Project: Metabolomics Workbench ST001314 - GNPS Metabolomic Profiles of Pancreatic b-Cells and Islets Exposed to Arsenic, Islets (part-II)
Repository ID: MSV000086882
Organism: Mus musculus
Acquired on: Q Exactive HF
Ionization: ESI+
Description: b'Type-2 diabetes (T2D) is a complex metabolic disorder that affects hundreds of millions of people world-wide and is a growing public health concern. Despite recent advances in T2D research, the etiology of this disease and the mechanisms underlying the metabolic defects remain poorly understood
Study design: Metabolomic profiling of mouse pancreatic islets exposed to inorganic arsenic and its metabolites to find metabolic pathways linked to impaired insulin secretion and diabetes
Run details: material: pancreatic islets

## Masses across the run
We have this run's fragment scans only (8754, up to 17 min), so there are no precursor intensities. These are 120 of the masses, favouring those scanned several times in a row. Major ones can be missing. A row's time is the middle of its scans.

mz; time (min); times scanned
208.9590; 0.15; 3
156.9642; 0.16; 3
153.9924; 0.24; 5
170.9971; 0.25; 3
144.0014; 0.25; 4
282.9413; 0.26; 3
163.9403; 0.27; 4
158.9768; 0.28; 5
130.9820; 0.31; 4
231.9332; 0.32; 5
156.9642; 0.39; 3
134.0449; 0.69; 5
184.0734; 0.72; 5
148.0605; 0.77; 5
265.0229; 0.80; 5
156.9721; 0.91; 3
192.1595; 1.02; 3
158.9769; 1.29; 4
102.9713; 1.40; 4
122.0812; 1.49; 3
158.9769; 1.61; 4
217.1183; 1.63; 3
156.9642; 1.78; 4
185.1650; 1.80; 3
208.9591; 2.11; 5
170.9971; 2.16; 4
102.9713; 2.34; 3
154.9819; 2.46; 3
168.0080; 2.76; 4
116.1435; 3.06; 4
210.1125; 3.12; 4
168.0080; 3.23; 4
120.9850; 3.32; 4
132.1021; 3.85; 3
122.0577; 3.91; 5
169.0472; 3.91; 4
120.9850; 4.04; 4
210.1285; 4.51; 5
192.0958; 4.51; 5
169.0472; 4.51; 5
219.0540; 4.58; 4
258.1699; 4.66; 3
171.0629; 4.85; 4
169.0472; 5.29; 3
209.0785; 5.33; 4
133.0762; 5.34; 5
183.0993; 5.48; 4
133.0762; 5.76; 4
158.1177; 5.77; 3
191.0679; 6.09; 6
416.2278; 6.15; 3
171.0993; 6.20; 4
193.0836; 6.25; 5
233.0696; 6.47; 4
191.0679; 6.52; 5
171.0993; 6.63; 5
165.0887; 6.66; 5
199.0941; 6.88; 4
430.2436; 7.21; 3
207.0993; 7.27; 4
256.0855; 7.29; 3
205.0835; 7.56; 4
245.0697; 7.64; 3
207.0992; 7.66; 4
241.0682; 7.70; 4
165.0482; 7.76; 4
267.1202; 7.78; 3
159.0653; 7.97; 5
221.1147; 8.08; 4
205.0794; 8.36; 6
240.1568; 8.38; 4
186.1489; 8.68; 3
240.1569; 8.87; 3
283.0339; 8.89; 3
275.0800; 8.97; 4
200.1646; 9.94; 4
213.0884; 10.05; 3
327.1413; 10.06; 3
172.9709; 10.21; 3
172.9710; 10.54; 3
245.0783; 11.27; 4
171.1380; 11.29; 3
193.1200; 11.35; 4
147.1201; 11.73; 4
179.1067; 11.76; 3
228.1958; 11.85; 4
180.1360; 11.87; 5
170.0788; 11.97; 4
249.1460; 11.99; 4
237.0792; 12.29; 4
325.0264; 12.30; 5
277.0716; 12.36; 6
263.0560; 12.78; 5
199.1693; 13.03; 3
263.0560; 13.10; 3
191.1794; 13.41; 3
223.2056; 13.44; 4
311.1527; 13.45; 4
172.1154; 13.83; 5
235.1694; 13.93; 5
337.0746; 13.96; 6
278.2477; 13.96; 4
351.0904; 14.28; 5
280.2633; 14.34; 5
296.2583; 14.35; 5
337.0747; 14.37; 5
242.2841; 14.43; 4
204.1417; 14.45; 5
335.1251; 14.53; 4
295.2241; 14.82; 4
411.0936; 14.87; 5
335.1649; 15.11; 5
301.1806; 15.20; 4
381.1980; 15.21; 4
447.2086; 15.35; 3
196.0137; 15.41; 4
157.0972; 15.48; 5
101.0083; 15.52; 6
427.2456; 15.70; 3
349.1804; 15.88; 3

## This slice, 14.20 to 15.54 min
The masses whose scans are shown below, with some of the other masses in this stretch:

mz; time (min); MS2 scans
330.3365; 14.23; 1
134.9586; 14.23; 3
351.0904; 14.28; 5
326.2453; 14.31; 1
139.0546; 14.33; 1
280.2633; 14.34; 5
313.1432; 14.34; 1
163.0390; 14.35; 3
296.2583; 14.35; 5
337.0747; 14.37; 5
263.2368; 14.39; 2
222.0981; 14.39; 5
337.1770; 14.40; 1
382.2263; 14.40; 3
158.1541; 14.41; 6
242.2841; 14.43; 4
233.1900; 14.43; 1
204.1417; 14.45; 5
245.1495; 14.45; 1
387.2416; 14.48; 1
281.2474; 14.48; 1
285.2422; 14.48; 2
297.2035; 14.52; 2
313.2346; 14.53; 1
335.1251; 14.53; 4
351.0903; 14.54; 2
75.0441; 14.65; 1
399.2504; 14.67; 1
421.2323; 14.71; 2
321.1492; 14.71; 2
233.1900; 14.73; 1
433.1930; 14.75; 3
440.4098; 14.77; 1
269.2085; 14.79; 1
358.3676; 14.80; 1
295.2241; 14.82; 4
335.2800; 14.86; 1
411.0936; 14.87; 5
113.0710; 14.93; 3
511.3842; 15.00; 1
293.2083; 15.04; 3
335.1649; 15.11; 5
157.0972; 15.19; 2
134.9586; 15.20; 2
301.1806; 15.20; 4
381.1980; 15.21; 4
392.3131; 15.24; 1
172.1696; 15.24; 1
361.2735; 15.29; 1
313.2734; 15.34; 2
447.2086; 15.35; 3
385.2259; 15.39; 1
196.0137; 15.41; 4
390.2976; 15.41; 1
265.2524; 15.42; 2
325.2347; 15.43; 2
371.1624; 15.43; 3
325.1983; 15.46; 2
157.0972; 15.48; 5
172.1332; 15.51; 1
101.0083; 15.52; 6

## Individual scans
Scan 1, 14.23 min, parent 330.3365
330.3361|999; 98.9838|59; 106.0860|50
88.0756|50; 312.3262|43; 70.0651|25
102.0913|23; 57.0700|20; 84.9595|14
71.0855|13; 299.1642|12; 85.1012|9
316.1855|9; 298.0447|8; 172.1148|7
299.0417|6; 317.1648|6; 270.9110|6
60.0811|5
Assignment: Ion formula C20H44NO2+; adduct and structure open. (p = 1.00).
Peak assignments:
  57.0700: C4H9+
  71.0855: C5H11+
  85.1012: C6H13+
  312.3262: C20H42NO+
  330.3361: C20H44NO2+ (precursor)

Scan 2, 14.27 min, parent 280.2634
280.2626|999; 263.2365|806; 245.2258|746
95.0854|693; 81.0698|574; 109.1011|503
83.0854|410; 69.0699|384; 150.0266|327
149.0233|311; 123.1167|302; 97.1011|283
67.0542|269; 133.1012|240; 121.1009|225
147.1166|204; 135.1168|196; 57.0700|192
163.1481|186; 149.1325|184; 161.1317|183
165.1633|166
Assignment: A weak lead: FA 18:2 amide, C18H33NO, [M+H]+. (p = 0.66).
Peak assignments:
  57.0700: C4H9+
  67.0542: C5H7+
  69.0699: C5H9+
  81.0698: C6H9+
  83.0854: C6H11+
  95.0854: C7H11+
  97.1011: C7H13+
  109.1011: C8H13+
  121.1009: C9H13+
  123.1167: C9H15+
  133.1012: C10H13+
  135.1168: C10H15+
  147.1166: C11H15+
  149.1325: C11H17+
  163.1481: C12H19+
  165.1633: C12H21+
  245.2258: C18H29+
  263.2365: C18H31O+
  280.2626: C18H34NO+ (precursor)

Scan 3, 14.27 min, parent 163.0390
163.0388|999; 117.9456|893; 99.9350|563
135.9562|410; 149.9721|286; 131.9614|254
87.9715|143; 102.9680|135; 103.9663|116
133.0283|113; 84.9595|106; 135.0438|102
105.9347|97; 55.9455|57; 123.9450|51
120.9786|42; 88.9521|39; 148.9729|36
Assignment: Reads as inorganic or metal-containing ion. (p = 0.80)

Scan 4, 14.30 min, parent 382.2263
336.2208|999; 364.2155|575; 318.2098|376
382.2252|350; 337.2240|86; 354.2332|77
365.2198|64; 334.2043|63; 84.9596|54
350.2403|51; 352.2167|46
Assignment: Precursor loses H2O to 364.2155, CH2O2 to 336.2208, CH2O2 + H2O to 318.2098. Ranked ion formulas (unconfirmed): C17H36NO6S+ 0.19.

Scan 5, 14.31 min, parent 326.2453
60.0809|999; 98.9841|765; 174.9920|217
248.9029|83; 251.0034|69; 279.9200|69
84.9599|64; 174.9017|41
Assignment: Ranked ion formulas (unconfirmed): C15H37NO4P+ 0.34.

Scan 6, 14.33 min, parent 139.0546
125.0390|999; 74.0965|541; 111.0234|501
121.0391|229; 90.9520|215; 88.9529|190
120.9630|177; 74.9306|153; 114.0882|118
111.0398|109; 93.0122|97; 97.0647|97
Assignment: Precursor loses C2H4 to 111.0234.

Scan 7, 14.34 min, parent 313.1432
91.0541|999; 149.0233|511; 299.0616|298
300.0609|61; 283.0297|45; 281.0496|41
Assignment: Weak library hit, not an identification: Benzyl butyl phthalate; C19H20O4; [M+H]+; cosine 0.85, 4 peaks.

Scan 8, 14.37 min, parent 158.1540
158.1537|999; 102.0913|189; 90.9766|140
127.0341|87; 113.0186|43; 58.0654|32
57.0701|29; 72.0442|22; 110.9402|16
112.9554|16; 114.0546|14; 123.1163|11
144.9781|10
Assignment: Best ion formula, uncertain: C9H20NO+. (p = 0.67).
Peak assignments:
  57.0701: C4H9+
  58.0654: C3H8N+
  72.0442: C3H6NO+
  102.0913: C5H12NO+
  123.1163: C9H15+
  158.1537: C9H20NO+ (precursor)

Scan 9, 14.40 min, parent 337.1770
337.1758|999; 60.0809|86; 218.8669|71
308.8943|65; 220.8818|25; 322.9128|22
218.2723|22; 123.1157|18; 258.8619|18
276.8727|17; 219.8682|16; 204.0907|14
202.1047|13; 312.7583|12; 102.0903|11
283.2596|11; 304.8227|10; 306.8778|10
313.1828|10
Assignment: Ion formula C20H26NaO3+; adduct and structure open. Another ion of the same compound would help confirm this.

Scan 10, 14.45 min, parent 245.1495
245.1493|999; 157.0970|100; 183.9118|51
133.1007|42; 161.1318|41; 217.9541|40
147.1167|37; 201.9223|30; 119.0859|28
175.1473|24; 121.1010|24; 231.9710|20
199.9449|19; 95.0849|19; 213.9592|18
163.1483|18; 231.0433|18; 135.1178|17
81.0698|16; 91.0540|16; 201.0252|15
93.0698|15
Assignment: Best ion formula, uncertain: C11H21N2O4+.

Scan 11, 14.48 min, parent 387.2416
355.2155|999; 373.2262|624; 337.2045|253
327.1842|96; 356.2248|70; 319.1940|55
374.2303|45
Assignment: Precursor loses CH4O to 355.2155. Ranked ion formulas (unconfirmed): C18H35N4O3S+ 0.41.

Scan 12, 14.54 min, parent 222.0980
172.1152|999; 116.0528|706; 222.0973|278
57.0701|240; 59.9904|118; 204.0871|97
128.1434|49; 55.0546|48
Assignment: Tentatively hydroxy N,N-dibutylcarbamodithioate, CCCCN(CCCC)C(=S)SO (C9H19NOS2, [M+H]+). (p = 0.60).
Ranked candidates for C9H19NOS2 [M+H]+:
  hydroxy N,N-dibutylcarbamodithioate, CCCCN(CCCC)C(=S)SO: 60%
  not listed: 40%
Peak assignments:
  55.0546: C4H7+
  57.0701: C4H9+
  59.9904: CH2NS+
  116.0528: C5H10NS+
  128.1434: C8H18N+
  172.1152: C9H18NS+
  204.0871: C9H18NS2+
  222.0973: C9H20NOS2+ (precursor)

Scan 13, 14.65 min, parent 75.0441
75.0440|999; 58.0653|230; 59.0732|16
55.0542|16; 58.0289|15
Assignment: C3H7O2+; most likely C3H6O2 as [M+H]+. No structure assigned.

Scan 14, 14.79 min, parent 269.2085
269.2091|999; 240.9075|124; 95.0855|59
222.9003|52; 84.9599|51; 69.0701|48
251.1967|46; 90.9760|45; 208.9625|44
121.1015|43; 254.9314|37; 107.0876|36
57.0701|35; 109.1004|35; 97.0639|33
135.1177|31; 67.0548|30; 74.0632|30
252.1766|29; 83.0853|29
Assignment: Best ion formula, uncertain: C14H30NaO3+. Another ion of the same compound would help confirm this.

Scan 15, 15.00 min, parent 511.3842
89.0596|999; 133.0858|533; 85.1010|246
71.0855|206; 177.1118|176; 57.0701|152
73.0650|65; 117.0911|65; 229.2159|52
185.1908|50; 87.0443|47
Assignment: [M+H]+ of C26H54O9; a weak lead is CCCCCCCCCCOCCOCCOCCOCCOCCOCCOCCOCCO or something close to it. (p = 0.62).
Peak assignments:
  57.0701: C4H9+
  71.0855: C5H11+
  73.0650: C4H9O+
  85.1010: C6H13+
  87.0443: C4H7O2+
  89.0596: C4H9O2+
  117.0911: C6H13O2+
  133.0858: C6H13O3+
  177.1118: C8H17O4+
  185.1908: C12H25O+
  229.2159: C14H29O2+

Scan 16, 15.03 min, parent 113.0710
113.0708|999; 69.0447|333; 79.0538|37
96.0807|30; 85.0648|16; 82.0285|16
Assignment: Tentatively OCCn1ccnc1 (C5H8N2O, [M+H]+). (p = 0.58).
Ranked candidates for C5H8N2O [M+H]+:
  OCCn1ccnc1: 58%
  not listed: 42%
Peak assignments:
  69.0447: C3H5N2+
  82.0285: C4H4NO+
  113.0708: C5H9N2O+ (precursor)

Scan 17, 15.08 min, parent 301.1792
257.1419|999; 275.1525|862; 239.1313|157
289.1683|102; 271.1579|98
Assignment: Reads as metal adduct ion. (p = 0.55)

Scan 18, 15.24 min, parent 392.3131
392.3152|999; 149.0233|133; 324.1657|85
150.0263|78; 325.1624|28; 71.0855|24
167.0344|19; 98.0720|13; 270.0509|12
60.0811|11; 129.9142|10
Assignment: Best ion formula, uncertain: C24H42NO3+.

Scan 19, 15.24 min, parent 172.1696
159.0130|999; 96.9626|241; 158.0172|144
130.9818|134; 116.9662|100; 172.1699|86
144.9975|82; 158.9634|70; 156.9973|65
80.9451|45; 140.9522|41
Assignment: Best ion formula, uncertain: C10H22NO+. The call may need more than this one scan. Some main peaks are unassigned, so the spectrum may be mixed.

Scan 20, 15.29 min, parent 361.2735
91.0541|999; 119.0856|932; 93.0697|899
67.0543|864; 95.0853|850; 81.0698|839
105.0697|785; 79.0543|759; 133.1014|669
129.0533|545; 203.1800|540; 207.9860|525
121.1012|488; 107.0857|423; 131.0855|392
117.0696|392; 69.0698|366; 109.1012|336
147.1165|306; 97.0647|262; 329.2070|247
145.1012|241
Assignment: No confident match or formula.

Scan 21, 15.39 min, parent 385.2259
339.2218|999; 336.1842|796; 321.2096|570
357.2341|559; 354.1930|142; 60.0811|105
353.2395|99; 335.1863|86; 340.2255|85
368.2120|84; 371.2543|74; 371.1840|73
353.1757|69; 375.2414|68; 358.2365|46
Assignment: Precursor loses CH2O2 + H2O to 321.2096.

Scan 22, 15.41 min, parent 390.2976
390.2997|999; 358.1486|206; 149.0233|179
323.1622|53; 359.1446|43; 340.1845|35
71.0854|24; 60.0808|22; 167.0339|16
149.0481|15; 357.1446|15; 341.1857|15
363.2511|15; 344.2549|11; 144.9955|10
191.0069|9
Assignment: Not annotated.

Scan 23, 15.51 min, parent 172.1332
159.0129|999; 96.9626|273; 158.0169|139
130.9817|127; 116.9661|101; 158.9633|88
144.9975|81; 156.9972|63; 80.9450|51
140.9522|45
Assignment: Best ion formula, uncertain: C9H18NO2+. The call may need more than this one scan. Some main peaks are unassigned, so the spectrum may be mixed.

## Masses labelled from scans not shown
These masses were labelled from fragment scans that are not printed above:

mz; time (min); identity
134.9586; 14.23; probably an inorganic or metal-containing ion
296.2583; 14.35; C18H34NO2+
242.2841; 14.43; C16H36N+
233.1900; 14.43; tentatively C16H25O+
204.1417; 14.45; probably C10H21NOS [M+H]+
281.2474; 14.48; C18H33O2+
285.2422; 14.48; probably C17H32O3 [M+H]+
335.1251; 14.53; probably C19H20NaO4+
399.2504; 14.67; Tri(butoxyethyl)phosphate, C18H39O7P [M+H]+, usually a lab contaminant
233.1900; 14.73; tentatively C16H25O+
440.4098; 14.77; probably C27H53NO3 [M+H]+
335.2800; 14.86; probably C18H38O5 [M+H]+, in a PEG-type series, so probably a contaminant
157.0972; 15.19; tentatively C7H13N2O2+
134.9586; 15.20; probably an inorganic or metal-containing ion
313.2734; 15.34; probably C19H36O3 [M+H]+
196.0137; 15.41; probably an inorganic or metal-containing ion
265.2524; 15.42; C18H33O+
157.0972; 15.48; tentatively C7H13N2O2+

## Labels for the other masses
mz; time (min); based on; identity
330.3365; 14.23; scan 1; C20H44NO2+
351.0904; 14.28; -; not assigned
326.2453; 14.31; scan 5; not assigned
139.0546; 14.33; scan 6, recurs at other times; not assigned (perhaps background, or a peak's tail)
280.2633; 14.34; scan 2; tentatively FA 18:2 amide, C18H33NO [M+H]+
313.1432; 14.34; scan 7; not assigned
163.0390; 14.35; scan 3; probably an inorganic or metal-containing ion
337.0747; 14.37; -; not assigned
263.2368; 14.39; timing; probably [M+H-NH3]+ of the molecule that gives 280.2633 (tentatively FA 18:2 amide)
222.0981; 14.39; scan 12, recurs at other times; tentatively hydroxy N,N-dibutylcarbamodithioate, C9H19NOS2 [M+H]+, usually a lab contaminant (perhaps background, or a peak's tail)
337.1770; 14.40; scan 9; probably C20H26NaO3+
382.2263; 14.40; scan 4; not assigned
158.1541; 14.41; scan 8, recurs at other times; tentatively C9H20NO+ (perhaps background, or a peak's tail)
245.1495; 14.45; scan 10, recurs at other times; tentatively C11H21N2O4+ (perhaps background, or a peak's tail)
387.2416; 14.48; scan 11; not assigned
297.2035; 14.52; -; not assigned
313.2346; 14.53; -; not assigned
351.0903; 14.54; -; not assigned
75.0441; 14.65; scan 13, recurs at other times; probably C3H6O2 [M+H]+ (perhaps background, or a peak's tail)
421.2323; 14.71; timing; probably [M+Na]+ of the molecule that gives 399.2504 (Tri(butoxyethyl)phosphate), usually a lab contaminant
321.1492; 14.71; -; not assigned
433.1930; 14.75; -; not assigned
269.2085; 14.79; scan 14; tentatively C14H30NaO3+
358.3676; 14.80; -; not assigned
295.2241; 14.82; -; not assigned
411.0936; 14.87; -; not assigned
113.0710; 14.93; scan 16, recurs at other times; tentatively OCCn1ccnc1, C5H8N2O [M+H]+ (perhaps background, or a peak's tail)
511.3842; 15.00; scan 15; tentatively CCCCCCCCCCOCCOCCOCCOCCOCCOCCOCCOCCO or an isomer, C26H54O9 [M+H]+, usually a lab contaminant
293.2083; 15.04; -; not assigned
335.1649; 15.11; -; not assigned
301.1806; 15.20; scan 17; probably a metal adduct ion
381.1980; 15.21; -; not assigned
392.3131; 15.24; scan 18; tentatively C24H42NO3+
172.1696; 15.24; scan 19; tentatively C10H22NO+ (the spectrum may be mixed)
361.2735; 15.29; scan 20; not assigned
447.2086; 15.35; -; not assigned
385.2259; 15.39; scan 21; not assigned
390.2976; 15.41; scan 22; not assigned
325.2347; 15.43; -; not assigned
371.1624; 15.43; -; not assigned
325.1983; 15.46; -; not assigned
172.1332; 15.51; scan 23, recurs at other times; tentatively C9H18NO2+ (the spectrum may be mixed) (perhaps background, or a peak's tail)
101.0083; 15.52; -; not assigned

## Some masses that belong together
- At 14.34 min, 2 masses probably come from one molecule, tentatively FA 18:2 amide (C18H33NO): 280.2633 [M+H]+ and 263.2368 [M+H-NH3]+.
- At 14.67 min, 2 masses probably come from one molecule, Tri(butoxyethyl)phosphate (C18H39O7P), usually a lab contaminant: 399.2504 [M+H]+ and 421.2323 [M+Na]+.